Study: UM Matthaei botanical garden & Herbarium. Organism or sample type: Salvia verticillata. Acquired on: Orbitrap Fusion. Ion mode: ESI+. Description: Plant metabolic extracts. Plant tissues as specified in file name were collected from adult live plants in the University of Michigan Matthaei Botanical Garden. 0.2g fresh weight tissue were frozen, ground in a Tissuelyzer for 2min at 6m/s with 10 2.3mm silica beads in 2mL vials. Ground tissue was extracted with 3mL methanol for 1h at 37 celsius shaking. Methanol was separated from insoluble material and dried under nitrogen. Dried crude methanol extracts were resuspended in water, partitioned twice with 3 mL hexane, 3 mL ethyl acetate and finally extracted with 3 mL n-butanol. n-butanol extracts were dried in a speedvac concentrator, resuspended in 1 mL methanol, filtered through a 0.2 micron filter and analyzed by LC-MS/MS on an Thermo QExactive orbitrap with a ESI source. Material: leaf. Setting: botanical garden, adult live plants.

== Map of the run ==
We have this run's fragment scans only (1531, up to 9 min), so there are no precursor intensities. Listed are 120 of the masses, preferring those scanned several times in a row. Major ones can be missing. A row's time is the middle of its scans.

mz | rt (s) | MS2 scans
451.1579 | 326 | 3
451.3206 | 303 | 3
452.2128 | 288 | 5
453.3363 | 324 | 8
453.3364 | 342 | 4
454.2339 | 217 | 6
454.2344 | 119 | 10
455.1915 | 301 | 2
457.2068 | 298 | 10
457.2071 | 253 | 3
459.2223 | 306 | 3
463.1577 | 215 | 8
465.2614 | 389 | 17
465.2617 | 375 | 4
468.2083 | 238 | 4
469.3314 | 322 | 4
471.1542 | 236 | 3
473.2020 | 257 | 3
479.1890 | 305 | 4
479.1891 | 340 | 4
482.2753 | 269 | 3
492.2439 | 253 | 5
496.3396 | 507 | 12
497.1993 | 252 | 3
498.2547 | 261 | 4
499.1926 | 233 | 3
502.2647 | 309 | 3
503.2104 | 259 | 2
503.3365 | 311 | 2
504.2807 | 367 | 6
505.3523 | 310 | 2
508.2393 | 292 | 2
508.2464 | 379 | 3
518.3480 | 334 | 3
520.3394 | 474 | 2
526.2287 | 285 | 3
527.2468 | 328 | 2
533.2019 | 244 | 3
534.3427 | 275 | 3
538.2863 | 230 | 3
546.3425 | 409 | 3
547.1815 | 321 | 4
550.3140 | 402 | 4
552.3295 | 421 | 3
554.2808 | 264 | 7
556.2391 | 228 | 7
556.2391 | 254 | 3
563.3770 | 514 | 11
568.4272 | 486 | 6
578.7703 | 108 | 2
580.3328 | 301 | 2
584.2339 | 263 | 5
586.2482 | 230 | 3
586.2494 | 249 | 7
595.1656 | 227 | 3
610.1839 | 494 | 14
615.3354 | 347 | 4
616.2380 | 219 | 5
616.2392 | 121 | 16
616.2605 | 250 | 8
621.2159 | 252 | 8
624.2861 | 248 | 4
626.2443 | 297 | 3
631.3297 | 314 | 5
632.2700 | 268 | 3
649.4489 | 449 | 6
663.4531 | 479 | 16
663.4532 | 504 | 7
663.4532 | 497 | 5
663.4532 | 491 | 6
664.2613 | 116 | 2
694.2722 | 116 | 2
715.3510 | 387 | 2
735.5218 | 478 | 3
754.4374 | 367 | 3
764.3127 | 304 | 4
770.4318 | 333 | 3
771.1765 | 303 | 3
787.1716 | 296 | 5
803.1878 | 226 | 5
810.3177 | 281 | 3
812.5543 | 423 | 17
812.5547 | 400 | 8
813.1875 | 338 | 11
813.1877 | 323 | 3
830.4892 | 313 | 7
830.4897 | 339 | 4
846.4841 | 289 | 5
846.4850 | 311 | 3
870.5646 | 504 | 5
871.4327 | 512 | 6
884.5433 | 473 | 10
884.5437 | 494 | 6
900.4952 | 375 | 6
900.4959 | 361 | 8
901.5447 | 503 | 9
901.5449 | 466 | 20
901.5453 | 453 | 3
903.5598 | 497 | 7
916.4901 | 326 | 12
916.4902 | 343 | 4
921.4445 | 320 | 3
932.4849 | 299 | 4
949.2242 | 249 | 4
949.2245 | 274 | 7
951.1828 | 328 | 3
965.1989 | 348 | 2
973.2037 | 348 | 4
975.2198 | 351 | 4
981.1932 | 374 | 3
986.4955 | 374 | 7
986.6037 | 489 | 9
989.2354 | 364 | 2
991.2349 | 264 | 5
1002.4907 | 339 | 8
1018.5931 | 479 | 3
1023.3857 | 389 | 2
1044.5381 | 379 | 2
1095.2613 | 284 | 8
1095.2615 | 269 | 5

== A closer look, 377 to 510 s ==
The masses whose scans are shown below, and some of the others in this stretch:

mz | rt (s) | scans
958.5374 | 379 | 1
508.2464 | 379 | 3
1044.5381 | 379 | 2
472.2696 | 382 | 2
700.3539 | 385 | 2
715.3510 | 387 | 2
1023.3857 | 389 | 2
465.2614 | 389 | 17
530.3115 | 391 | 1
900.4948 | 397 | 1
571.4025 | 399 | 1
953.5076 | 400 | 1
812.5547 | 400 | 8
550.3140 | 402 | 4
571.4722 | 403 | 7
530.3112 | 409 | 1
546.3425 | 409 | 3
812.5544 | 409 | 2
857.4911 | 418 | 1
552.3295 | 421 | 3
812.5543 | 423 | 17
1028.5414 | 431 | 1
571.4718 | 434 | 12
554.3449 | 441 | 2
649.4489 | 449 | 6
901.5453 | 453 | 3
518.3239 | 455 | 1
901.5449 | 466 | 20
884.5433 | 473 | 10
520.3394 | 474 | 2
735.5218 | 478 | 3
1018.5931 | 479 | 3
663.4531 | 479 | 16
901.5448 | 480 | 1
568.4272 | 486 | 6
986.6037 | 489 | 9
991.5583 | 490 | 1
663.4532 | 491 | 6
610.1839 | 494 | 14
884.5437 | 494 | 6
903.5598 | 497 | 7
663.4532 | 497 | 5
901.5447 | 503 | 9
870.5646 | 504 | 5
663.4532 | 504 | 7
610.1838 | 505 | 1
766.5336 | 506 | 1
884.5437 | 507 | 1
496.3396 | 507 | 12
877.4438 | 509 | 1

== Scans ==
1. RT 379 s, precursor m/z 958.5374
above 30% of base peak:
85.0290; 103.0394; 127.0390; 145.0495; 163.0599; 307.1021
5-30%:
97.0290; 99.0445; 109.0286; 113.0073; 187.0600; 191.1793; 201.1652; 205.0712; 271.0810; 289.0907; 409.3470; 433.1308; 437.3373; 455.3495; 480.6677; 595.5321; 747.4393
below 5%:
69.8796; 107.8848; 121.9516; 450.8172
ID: Ion C48H80NO18+, likely [M+NH4]+ of C48H76O18; structure open.
Fragment ions: 747.4393: C34H67O17+ | 433.1308: C28H19NO4+• | 409.3470: C29H45O+ | 307.1021: C12H19O9+ | 289.0907: C12H17O8+ | 271.0810: C12H15O7+ | 205.0712: C8H13O6+ | 191.1793: C14H23+ | 187.0600: C8H11O5+ | 163.0599: C6H11O5+ | 145.0495: C6H9O4+ | 127.0390: C6H7O3+ | 109.0286: C6H5O2+ | 103.0394: C4H7O3+ | 99.0445: C5H7O2+ | 97.0290: C5H5O2+ | 85.0290: C4H5O2+

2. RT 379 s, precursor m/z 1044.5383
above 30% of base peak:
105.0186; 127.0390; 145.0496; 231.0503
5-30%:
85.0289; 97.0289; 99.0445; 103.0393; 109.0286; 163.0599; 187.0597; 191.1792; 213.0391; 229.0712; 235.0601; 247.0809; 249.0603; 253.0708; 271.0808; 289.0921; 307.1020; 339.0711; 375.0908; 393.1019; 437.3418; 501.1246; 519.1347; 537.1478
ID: Ion C51H82NO21+, likely [M+NH4]+ of C51H78O21; structure open.
Fragment ions: 519.1347: C21H27O15+ | 501.1246: C21H25O14+ | 437.3418: C30H45O2+ | 393.1019: C15H21O12+ | 375.0908: C15H19O11+ | 339.0711: C15H15O9+ | 307.1020: C12H19O9+ | 289.0921: C12H17O8+ | 271.0808: C12H15O7+ | 253.0708: C12H13O6+ | 249.0603: C9H13O8+ | 247.0809: C10H15O7+ | 235.0601: C12H11O5+ | 231.0503: C9H11O7+ | 229.0712: C10H13O6+ | 213.0391: C9H9O6+ | 191.1792: C14H23+ | 187.0597: C8H11O5+ | 163.0599: C6H11O5+ | 145.0496: C6H9O4+ | 127.0390: C6H7O3+ | 109.0286: C6H5O2+ | 105.0186: C3H5O4+ | 103.0393: C4H7O3+ | 99.0445: C5H7O2+ | 97.0289: C5H5O2+ | 85.0289: C4H5O2+

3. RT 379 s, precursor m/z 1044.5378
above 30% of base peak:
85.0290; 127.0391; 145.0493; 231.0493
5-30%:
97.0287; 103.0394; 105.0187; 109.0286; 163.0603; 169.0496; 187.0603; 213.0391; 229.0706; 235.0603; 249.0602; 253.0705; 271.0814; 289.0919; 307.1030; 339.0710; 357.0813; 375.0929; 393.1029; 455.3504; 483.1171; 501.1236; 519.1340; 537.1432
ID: Ion C51H82NO21+, likely [M+NH4]+ of C51H78O21; structure open.
Fragment ions: 519.1340: C21H27O15+ | 501.1236: C21H25O14+ | 455.3504: C30H47O3+ | 393.1029: C15H21O12+ | 375.0929: C15H19O11+ | 357.0813: C15H17O10+ | 339.0710: C15H15O9+ | 307.1030: C12H19O9+ | 289.0919: C12H17O8+ | 271.0814: C12H15O7+ | 253.0705: C12H13O6+ | 249.0602: C9H13O8+ | 235.0603: C12H11O5+ | 231.0493: C9H11O7+ | 229.0706: C10H13O6+ | 213.0391: C9H9O6+ | 187.0603: C8H11O5+ | 169.0496: C8H9O4+ | 163.0603: C6H11O5+ | 145.0493: C6H9O4+ | 127.0391: C6H7O3+ | 109.0286: C6H5O2+ | 105.0187: C3H5O4+ | 103.0394: C4H7O3+ | 97.0287: C5H5O2+ | 85.0290: C4H5O2+

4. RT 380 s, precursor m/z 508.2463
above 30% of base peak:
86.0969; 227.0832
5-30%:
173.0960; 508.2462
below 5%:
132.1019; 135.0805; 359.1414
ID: Small ions: 86.0969 C5H12N+. Commonly read as 86.0969 (leucine or isoleucine immonium), though other structures fit. Candidate ion formulas, none certain: C26H39NO7P+, score 0.37.

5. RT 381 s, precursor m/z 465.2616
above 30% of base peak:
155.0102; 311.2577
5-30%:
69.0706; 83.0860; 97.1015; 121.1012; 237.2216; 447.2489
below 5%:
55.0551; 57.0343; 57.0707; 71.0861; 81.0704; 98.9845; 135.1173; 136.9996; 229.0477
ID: Tentatively the lipid LPG 16:1 (C22H43O9P, [M+H-H2O]+).
Fragment ions: 447.2489: C22H40O7P+ loss of H2O | 311.2577: C19H35O3+ | 237.2216: C16H29O+ | 155.0102: C3H8O5P+ | 121.1012: C9H13+ | 97.1015: C7H13+ | 83.0860: C6H11+ | 69.0706: C5H9+

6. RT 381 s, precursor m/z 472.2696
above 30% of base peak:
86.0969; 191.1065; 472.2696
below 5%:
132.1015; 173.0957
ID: The ion is C27H38NO6+. This scan alone may not settle the call.
Fragment ions: 472.2696: C27H38NO6+ (precursor) | 191.1065: C12H15O2+ | 86.0969: C5H12N+

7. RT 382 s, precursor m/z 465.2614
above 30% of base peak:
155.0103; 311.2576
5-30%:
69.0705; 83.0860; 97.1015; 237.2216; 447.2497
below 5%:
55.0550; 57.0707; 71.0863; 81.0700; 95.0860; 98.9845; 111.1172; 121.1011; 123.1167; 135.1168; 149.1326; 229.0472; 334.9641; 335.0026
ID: Tentatively the lipid LPG 16:1 (C22H43O9P, [M+H-H2O]+).
Fragment ions: 447.2497: C22H40O7P+ loss of H2O | 311.2576: C19H35O3+ | 237.2216: C16H29O+ | 229.0472: C6H14O7P+ | 155.0103: C3H8O5P+ | 98.9845: H4O4P+ | 97.1015: C7H13+ | 83.0860: C6H11+ | 69.0705: C5H9+

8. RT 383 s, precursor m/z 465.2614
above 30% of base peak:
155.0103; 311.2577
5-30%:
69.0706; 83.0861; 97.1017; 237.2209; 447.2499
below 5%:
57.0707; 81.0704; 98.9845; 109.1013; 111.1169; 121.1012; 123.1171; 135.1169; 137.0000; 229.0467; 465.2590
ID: Tentatively the lipid LPG 16:1 (C22H43O9P, [M+H-H2O]+).
Fragment ions: 465.2590: C22H42O8P+ (precursor) | 447.2499: C22H40O7P+ loss of H2O | 311.2577: C19H35O3+ | 237.2209: C16H29O+ | 155.0103: C3H8O5P+ | 111.1169: C8H15+ | 98.9845: H4O4P+ | 97.1017: C7H13+ | 83.0861: C6H11+ | 69.0706: C5H9+

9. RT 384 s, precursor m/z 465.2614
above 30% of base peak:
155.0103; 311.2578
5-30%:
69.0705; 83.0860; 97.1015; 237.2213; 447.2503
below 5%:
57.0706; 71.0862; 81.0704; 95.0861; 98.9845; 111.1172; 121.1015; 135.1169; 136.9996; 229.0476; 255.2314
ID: Tentatively the lipid LPG 16:1 (C22H43O9P, [M+H-H2O]+).
Fragment ions: 447.2503: C22H40O7P+ loss of H2O | 311.2578: C19H35O3+ | 237.2213: C16H29O+ | 155.0103: C3H8O5P+ | 98.9845: H4O4P+ | 97.1015: C7H13+ | 83.0860: C6H11+ | 69.0705: C5H9+

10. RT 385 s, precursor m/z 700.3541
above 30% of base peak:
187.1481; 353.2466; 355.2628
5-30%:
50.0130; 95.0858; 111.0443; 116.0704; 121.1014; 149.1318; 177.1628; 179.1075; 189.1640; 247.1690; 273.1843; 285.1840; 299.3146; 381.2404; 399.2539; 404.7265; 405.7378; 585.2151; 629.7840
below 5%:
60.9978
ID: Ion formula probably C34H54NO14+.
Fragment ions: 585.2151: C27H37O14+ | 399.2539: C25H35O4+ | 381.2404: C25H33O3+ | 355.2628: C24H35O2+ | 353.2466: C24H33O2+ | 285.1840: C19H25O2+ | 273.1843: C18H25O2+ | 247.1690: C16H23O2+ | 189.1640: C14H21+ | 187.1481: C14H19+ | 179.1075: C11H15O2+ | 177.1628: C13H21+ | 149.1318: C11H17+ | 121.1014: C9H13+ | 116.0704: C5H10NO2+ | 111.0443: C6H7O2+ | 95.0858: C7H11+

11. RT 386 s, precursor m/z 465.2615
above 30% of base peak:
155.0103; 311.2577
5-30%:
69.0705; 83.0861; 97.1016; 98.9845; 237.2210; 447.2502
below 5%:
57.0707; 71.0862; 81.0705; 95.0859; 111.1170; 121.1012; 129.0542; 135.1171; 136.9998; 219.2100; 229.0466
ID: Tentatively the lipid LPG 16:1 (C22H43O9P, [M+H-H2O]+).
Fragment ions: 447.2502: C22H40O7P+ loss of H2O | 311.2577: C19H35O3+ | 237.2210: C16H29O+ | 155.0103: C3H8O5P+ | 98.9845: H4O4P+ | 97.1016: C7H13+ | 83.0861: C6H11+ | 69.0705: C5H9+

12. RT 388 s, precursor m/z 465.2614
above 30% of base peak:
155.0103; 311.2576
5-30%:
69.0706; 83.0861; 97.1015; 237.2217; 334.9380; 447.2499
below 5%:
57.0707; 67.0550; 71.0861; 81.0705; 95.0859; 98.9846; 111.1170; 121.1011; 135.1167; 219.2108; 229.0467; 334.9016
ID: Tentatively the lipid LPG 16:1 (C22H43O9P, [M+H-H2O]+).
Fragment ions: 447.2499: C22H40O7P+ loss of H2O | 311.2576: C19H35O3+ | 237.2217: C16H29O+ | 155.0103: C3H8O5P+ | 121.1011: C9H13+ | 111.1170: C8H15+ | 98.9846: H4O4P+ | 97.1015: C7H13+ | 83.0861: C6H11+ | 69.0706: C5H9+

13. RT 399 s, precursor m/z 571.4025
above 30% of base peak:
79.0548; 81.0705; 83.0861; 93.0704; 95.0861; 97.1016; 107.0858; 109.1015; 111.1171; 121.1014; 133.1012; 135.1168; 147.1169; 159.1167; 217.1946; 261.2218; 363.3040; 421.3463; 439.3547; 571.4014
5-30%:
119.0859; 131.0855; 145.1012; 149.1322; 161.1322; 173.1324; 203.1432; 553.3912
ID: The ion is C35H55O6+.
Fragment ions: 571.4014: C35H55O6+ (precursor) | 553.3912: C35H53O5+ loss of H2O | 421.3463: C30H45O+ | 363.3040: C27H39+ | 261.2218: C18H29O+ | 217.1946: C16H25+ | 203.1432: C14H19O+ | 173.1324: C13H17+ | 161.1322: C12H17+ | 159.1167: C12H15+ | 149.1322: C11H17+ | 147.1169: C11H15+ | 145.1012: C11H13+ | 135.1168: C10H15+ | 133.1012: C10H13+ | 131.0855: C10H11+ | 121.1014: C9H13+ | 119.0859: C9H11+ | 111.1171: C8H15+ | 109.1015: C8H13+ | 107.0858: C8H11+ | 97.1016: C7H13+ | 95.0861: C7H11+ | 93.0704: C7H9+ | 83.0861: C6H11+ | 81.0705: C6H9+ | 79.0548: C6H7+

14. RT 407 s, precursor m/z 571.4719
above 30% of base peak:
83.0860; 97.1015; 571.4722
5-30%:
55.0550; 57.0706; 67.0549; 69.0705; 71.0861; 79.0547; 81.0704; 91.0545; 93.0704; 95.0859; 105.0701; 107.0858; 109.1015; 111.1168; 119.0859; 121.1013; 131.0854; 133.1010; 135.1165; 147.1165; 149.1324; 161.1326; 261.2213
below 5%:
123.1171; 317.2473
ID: The ion is C37H63O4+. Likely class: Glycerolipids.
Fragment ions: 571.4722: C37H63O4+ (precursor) | 317.2473: C21H33O2+ | 261.2213: C18H29O+ | 161.1326: C12H17+ | 149.1324: C11H17+ | 147.1165: C11H15+ | 135.1165: C10H15+ | 133.1010: C10H13+ | 131.0854: C10H11+ | 123.1171: C9H15+ | 121.1013: C9H13+ | 119.0859: C9H11+ | 111.1168: C8H15+ | 109.1015: C8H13+ | 107.0858: C8H11+ | 105.0701: C8H9+ | 97.1015: C7H13+ | 95.0859: C7H11+ | 93.0704: C7H9+ | 91.0545: C7H7+ | 83.0860: C6H11+ | 81.0704: C6H9+ | 79.0547: C6H7+ | 71.0861: C5H11+ | 69.0705: C5H9+ | 67.0549: C5H7+ | 57.0706: C4H9+ | 55.0550: C4H7+

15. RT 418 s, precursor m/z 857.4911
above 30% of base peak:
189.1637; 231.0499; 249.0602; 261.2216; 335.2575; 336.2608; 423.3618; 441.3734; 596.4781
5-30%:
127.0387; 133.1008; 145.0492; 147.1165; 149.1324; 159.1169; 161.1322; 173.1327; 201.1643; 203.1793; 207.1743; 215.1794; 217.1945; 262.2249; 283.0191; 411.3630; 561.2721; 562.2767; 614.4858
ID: Ion formula probably C44H73O16+.
Fragment ions: 596.4781: C39H64O4+• | 562.2767: C30H42O10+• | 441.3734: C30H49O2+ | 423.3618: C30H47O+ | 411.3630: C29H47O+ | 335.2575: C21H35O3+ | 261.2216: C18H29O+ | 249.0602: C9H13O8+ | 231.0499: C9H11O7+ | 217.1945: C16H25+ | 215.1794: C16H23+ | 207.1743: C14H23O+ | 203.1793: C15H23+ | 201.1643: C15H21+ | 189.1637: C14H21+ | 173.1327: C13H17+ | 161.1322: C12H17+ | 159.1169: C12H15+ | 149.1324: C11H17+ | 147.1165: C11H15+ | 145.0492: C6H9O4+ | 133.1008: C10H13+ | 127.0387: C6H7O3+

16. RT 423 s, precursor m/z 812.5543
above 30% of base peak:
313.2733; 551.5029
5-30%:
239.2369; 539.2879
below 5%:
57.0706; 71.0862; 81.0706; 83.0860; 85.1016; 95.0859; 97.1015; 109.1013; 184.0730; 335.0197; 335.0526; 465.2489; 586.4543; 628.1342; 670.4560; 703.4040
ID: The fragments point to sulfoquinovosyldiacylglycerol: SQDG 16:0_16:0, C41H78O12S, [M+NH4]+.
Fragment ions: 551.5029: C35H67O4+ | 539.2879: C25H47O10S+ | 313.2733: C19H37O3+ | 239.2369: C16H31O+ | 95.0859: C7H11+ | 57.0706: C4H9+

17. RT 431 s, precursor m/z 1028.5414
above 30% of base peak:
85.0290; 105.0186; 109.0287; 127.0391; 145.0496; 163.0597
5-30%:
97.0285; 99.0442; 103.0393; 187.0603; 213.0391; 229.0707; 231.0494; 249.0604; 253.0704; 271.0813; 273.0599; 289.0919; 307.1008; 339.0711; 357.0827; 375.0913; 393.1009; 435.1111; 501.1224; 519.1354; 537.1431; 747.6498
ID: Ion formula probably C51H82NO20+.
Fragment ions: 501.1224: C21H25O14+ | 393.1009: C15H21O12+ | 375.0913: C15H19O11+ | 357.0827: C15H17O10+ | 339.0711: C15H15O9+ | 307.1008: C12H19O9+ | 289.0919: C12H17O8+ | 273.0599: C11H13O8+ | 271.0813: C12H15O7+ | 253.0704: C12H13O6+ | 249.0604: C9H13O8+ | 231.0494: C9H11O7+ | 229.0707: C10H13O6+ | 213.0391: C9H9O6+ | 187.0603: C8H11O5+ | 163.0597: C6H11O5+ | 145.0496: C6H9O4+ | 127.0391: C6H7O3+ | 109.0287: C6H5O2+ | 105.0186: C3H5O4+ | 103.0393: C4H7O3+ | 99.0442: C5H7O2+ | 97.0285: C5H5O2+ | 85.0290: C4H5O2+

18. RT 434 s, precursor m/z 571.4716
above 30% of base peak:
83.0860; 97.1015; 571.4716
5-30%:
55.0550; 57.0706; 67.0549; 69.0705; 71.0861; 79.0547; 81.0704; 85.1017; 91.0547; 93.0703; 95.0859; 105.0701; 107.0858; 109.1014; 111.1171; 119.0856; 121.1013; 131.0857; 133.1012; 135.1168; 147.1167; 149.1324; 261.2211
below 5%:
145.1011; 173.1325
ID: The ion is C37H63O4+. Likely class: Glycerolipids.
Fragment ions: 571.4716: C37H63O4+ (precursor) | 261.2211: C18H29O+ | 173.1325: C13H17+ | 149.1324: C11H17+ | 147.1167: C11H15+ | 145.1011: C11H13+ | 135.1168: C10H15+ | 133.1012: C10H13+ | 131.0857: C10H11+ | 121.1013: C9H13+ | 119.0856: C9H11+ | 111.1171: C8H15+ | 109.1014: C8H13+ | 107.0858: C8H11+ | 105.0701: C8H9+ | 97.1015: C7H13+ | 95.0859: C7H11+ | 93.0703: C7H9+ | 91.0547: C7H7+ | 85.1017: C6H13+ | 83.0860: C6H11+ | 81.0704: C6H9+ | 79.0547: C6H7+ | 71.0861: C5H11+ | 69.0705: C5H9+ | 67.0549: C5H7+ | 57.0706: C4H9+ | 55.0550: C4H7+

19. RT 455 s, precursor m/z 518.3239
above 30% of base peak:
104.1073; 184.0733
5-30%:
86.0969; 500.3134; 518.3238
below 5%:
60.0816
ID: lysophosphatidylcholine; LPC 18:3; C26H48NO7P; [M+H]+.
Fragment ions: 518.3238: C26H49NO7P+ (precursor) | 500.3134: C26H47NO6P+ loss of H2O | 184.0733: C5H15NO4P+ | 104.1073: C5H14NO+ | 86.0969: C5H12N+

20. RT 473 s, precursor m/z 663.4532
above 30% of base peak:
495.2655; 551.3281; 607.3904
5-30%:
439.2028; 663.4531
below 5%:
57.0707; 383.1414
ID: Neutral formula C42H63O4P ([M+H]+); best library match Tris(2,4-di-tert-butylphenyl)phosphate, SMILES CC(C)(C)c1ccc(OP(=O)(Oc2ccc(C(C)(C)C)cc2C(C)(C)C)Oc2ccc(C(C)(C)C)cc2C(C)(C)C)c(C(C)(C)C)c1. Belongs to Organic acids and derivatives > Organic phosphoric acids and derivatives.
Fragment ions: 663.4531: C42H64O4P+ (precursor) | 607.3904: C38H56O4P+ loss of C4H8 | 551.3281: C34H48O4P+ | 495.2655: C30H40O4P+ | 439.2028: C26H32O4P+ | 383.1414: C22H24O4P+

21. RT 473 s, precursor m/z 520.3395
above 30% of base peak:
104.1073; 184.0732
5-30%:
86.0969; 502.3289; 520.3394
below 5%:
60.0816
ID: Fragments are those of a lysophosphatidylcholine. Mass fits LPC 18:2, C26H50NO7P, as [M+H]+.
Fragment ions: 520.3394: C26H51NO7P+ (precursor) | 502.3289: C26H49NO6P+ loss of H2O | 184.0732: C5H15NO4P+ | 104.1073: C5H14NO+ | 86.0969: C5H12N+

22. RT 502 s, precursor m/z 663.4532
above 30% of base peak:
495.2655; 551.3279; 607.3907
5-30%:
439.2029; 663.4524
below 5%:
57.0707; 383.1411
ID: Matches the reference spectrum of Tris(2,4-di-tert-butylphenyl)phosphate. Formula C42H63O4P, ion [M+H]+, structure CC(C)(C)c1ccc(OP(=O)(Oc2ccc(C(C)(C)C)cc2C(C)(C)C)Oc2ccc(C(C)(C)C)cc2C(C)(C)C)c(C(C)(C)C)c1. (Organic acids and derivatives / Organic phosphoric acids and derivatives).
Fragment ions: 663.4524: C42H64O4P+ (precursor) | 607.3907: C38H56O4P+ loss of C4H8 | 551.3279: C34H48O4P+ | 495.2655: C30H40O4P+ | 439.2029: C26H32O4P+ | 383.1411: C22H24O4P+

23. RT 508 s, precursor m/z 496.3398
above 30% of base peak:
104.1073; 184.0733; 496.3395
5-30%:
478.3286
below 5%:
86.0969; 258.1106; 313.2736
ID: lysophosphatidylcholine; LPC 16:0; C24H50NO7P; [M+H]+.
Fragment ions: 496.3395: C24H51NO7P+ (precursor) | 478.3286: C24H49NO6P+ loss of H2O | 184.0733: C5H15NO4P+ | 104.1073: C5H14NO+ | 86.0969: C5H12N+

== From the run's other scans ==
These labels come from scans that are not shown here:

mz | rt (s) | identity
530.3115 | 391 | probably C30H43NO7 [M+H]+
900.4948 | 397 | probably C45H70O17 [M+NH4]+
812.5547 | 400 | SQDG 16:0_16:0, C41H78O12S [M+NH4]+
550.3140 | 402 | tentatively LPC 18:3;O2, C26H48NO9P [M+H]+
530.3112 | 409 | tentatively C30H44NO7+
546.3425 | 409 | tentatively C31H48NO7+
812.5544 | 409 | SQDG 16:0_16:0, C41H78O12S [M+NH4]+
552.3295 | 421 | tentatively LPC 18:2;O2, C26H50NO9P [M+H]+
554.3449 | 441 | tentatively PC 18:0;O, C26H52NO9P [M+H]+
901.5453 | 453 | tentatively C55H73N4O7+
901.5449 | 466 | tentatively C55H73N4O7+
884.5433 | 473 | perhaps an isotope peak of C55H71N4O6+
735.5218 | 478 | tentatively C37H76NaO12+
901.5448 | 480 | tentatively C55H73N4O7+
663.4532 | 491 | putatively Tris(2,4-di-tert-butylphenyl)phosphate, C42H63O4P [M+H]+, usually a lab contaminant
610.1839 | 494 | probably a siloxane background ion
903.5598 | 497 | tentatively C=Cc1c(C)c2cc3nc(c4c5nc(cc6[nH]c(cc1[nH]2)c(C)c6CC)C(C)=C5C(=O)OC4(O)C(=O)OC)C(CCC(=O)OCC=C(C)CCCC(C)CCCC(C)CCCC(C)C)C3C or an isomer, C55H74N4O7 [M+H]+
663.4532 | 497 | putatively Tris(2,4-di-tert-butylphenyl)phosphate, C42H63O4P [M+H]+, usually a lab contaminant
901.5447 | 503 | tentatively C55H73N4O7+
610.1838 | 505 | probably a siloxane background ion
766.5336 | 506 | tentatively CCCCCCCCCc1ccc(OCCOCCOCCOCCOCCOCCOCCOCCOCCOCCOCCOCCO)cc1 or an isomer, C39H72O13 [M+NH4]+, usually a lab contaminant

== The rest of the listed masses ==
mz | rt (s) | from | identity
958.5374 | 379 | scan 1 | probably C48H76O18 [M+NH4]+
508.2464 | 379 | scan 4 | no label
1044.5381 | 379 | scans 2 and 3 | probably C51H78O21 [M+NH4]+
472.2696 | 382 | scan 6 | probably C27H38NO6+
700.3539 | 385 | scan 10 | tentatively C34H54NO14+
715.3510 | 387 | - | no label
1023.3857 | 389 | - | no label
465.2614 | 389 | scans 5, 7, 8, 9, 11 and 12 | tentatively LPG 16:1, C22H43O9P [M+H-H2O]+
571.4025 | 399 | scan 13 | C35H55O6+
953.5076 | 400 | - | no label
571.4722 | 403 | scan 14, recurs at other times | C37H63O4+ (perhaps background, or a peak's tail)
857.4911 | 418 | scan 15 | tentatively C44H73O16+
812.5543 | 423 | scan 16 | SQDG 16:0_16:0, C41H78O12S [M+NH4]+
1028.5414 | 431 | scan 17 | tentatively C51H82NO20+
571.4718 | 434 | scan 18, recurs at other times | C37H63O4+ (perhaps background, or a peak's tail)
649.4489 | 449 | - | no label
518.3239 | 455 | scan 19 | LPC 18:3, C26H48NO7P [M+H]+
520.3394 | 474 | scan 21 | LPC 18:2, C26H50NO7P [M+H]+
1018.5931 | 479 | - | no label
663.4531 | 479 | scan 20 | putatively Tris(2,4-di-tert-butylphenyl)phosphate, C42H63O4P [M+H]+, usually a lab contaminant
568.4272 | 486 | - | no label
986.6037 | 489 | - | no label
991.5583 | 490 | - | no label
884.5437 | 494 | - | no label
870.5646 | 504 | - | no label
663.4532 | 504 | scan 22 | putatively Tris(2,4-di-tert-butylphenyl)phosphate, C42H63O4P [M+H]+, usually a lab contaminant
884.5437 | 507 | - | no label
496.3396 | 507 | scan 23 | LPC 16:0, C24H50NO7P [M+H]+
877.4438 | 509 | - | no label